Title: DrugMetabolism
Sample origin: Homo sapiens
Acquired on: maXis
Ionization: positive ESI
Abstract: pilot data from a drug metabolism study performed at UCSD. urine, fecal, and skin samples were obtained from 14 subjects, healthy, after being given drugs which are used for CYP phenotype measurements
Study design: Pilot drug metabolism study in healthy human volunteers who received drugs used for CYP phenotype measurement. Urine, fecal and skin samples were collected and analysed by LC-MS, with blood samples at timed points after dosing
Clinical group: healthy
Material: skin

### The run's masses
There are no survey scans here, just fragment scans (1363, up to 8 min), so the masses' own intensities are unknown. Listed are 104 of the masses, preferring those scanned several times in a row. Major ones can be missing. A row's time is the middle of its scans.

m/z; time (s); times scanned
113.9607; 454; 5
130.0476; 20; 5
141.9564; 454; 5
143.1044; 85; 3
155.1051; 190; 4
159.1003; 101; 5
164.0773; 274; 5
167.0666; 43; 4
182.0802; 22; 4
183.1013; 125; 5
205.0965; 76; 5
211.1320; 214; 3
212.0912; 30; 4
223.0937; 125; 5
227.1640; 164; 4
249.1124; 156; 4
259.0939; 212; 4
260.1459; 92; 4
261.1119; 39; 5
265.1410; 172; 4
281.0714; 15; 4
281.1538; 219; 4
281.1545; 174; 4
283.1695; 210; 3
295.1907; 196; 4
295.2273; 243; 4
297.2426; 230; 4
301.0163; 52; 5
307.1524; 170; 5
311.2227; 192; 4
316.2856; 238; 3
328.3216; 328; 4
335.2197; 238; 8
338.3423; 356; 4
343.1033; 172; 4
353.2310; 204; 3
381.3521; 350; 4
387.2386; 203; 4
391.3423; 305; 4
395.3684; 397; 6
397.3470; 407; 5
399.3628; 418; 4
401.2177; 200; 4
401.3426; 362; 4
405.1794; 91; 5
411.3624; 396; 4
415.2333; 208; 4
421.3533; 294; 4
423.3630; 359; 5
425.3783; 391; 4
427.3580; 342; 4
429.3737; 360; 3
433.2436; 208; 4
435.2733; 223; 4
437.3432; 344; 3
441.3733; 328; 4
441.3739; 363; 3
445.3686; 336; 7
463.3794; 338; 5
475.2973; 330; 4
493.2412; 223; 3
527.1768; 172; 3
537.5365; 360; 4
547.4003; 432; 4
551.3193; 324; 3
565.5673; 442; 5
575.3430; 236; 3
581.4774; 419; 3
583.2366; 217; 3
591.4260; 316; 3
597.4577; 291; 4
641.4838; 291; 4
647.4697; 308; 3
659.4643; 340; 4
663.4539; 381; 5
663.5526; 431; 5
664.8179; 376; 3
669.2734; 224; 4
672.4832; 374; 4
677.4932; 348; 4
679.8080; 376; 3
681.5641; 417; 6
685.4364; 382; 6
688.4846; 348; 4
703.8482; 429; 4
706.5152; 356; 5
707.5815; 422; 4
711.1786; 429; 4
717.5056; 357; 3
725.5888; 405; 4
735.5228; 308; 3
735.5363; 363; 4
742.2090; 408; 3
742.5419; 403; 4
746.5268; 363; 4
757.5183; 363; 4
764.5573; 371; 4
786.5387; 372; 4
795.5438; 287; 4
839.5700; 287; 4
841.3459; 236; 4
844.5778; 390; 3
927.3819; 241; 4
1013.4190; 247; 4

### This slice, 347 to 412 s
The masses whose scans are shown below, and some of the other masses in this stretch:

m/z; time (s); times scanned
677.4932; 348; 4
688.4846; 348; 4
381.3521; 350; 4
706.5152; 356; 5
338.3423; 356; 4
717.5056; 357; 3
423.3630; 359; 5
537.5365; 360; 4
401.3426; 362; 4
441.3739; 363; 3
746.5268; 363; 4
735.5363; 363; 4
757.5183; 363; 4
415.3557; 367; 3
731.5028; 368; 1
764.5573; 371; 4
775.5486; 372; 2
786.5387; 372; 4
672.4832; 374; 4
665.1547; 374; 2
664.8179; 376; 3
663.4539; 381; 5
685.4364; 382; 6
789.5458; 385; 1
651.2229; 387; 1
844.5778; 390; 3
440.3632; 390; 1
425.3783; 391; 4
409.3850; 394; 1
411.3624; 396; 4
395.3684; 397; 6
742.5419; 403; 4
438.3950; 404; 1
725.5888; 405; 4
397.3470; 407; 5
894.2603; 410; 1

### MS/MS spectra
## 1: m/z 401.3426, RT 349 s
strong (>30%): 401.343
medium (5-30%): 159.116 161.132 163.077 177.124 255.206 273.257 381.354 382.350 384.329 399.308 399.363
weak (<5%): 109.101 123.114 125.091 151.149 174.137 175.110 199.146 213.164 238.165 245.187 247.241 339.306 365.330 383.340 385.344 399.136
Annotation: Tentative composition C27H45O2+. This scan alone may not settle the call.

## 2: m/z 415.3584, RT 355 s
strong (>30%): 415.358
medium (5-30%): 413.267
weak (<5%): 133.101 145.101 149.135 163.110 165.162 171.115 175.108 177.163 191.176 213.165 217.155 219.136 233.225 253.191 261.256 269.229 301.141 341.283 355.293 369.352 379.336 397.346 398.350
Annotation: Tentative composition C28H47O2+.

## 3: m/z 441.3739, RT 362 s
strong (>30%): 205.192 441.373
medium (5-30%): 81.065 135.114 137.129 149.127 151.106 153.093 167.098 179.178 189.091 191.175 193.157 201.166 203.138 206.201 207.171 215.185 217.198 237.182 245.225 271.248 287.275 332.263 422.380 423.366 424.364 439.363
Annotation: Tentative composition C30H49O2+.

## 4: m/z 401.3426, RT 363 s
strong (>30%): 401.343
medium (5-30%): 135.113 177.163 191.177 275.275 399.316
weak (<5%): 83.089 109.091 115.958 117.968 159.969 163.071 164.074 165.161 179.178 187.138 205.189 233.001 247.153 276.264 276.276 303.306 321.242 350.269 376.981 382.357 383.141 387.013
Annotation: Tentative composition C27H45O2+. This scan alone may not settle the call.

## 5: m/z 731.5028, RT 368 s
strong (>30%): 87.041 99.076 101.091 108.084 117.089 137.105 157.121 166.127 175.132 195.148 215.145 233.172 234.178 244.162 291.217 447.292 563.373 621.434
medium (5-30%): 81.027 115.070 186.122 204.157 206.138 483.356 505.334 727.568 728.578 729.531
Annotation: Tentative composition C41H73NaO7P+. This ion alone may not settle the call. Some main peaks are unassigned, so the spectrum may be mixed.

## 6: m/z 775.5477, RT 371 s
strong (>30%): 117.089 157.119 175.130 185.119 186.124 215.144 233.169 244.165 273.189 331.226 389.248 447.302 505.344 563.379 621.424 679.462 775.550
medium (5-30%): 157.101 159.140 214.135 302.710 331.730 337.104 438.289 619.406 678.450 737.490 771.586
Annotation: By mass alone: 157.101 C12H13+.

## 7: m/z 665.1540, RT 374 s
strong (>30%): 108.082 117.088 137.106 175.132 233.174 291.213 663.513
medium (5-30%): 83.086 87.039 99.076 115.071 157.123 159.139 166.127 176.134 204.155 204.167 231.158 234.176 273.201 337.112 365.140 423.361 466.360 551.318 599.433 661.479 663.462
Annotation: By mass alone: 159.139 C9H19O2+, 157.123 C9H17O2+, 108.082 C7H10N+, 83.086 C6H11+.

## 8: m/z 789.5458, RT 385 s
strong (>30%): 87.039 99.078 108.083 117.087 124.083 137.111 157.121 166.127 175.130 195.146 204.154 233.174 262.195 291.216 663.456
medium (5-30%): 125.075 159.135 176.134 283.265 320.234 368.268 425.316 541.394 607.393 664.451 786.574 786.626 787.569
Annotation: Tentative composition C46H78O8P+. This ion alone may not settle the call. Some main peaks are unassigned, so the spectrum may be mixed.

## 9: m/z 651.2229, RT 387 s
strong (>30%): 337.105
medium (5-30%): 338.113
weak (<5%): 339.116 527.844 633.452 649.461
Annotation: Ion formula C36H36NaO10+; adduct and structure open. This scan alone may not settle the call. (p = 0.93)

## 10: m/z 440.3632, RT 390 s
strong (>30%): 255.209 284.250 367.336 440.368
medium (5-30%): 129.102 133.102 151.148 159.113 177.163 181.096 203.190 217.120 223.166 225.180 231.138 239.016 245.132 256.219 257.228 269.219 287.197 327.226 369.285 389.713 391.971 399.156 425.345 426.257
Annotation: Candidate ion formulas, none certain: C28H46N3O+ 0.16. By mass alone: 151.148 C11H19+.

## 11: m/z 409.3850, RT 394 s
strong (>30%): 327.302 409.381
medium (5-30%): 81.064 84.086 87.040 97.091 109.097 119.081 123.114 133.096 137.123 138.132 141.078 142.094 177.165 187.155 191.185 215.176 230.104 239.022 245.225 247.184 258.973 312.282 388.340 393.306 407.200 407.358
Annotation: Tentative composition C30H49+. This scan alone may not settle the call. Some main peaks are unassigned, so the spectrum may be mixed.

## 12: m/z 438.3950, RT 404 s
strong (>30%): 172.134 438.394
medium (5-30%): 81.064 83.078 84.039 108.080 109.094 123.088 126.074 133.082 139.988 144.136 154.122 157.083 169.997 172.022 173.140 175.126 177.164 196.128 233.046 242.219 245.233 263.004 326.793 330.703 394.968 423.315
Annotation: Tentative composition C27H52NO3+. This scan alone may not settle the call. (p = 0.71).
Fragment ions:
- 438.394 = precursor
- 177.164 = C13H21+
- 172.134 = C9H18NO2+
- 154.122 = C9H16NO+
- 144.136 = C8H18NO+
- 108.080 = C7H10N+

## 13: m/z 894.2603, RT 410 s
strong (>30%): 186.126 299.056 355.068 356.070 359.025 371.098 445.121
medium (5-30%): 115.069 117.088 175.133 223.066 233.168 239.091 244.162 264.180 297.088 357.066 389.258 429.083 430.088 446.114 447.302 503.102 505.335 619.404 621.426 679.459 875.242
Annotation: Likely siloxane background ion. This scan alone may not settle the call. (p = 0.93)

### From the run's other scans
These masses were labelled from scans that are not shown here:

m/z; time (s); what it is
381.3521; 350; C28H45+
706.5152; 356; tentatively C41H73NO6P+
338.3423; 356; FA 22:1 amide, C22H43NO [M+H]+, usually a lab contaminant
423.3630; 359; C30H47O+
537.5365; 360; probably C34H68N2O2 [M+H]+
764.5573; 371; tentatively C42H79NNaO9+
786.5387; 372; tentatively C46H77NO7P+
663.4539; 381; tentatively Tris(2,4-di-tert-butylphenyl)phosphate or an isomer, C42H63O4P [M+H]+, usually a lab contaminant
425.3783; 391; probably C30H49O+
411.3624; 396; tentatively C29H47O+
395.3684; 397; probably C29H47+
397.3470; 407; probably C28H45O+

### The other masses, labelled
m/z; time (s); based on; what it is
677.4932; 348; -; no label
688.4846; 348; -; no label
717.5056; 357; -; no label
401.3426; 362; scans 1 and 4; tentatively C27H45O2+
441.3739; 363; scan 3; tentatively C30H49O2+
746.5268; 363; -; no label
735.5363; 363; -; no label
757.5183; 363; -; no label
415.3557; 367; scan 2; tentatively C28H47O2+
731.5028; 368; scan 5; tentatively C41H73NaO7P+ (the spectrum may be mixed)
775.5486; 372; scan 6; no label
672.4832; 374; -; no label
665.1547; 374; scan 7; no label
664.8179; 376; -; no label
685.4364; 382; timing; probably [M+Na]+ of the molecule that gives 663.4539 (tentatively Tris(2,4-di-tert-butylphenyl)phosphate or an isomer), usually a lab contaminant
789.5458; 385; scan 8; tentatively C46H78O8P+ (the spectrum may be mixed)
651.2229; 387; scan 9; probably C36H36NaO10+
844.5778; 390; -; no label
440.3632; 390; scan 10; no label
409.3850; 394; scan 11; tentatively C30H49+ (the spectrum may be mixed)
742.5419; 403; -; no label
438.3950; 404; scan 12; tentatively C27H52NO3+
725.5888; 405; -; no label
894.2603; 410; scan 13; probably a siloxane background ion

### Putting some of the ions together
- At 381 s, 2 masses probably come from one molecule, tentatively Tris(2,4-di-tert-butylphenyl)phosphate or an isomer (C42H63O4P), usually a lab contaminant: 663.4539 [M+H]+ and 685.4364 [M+Na]+.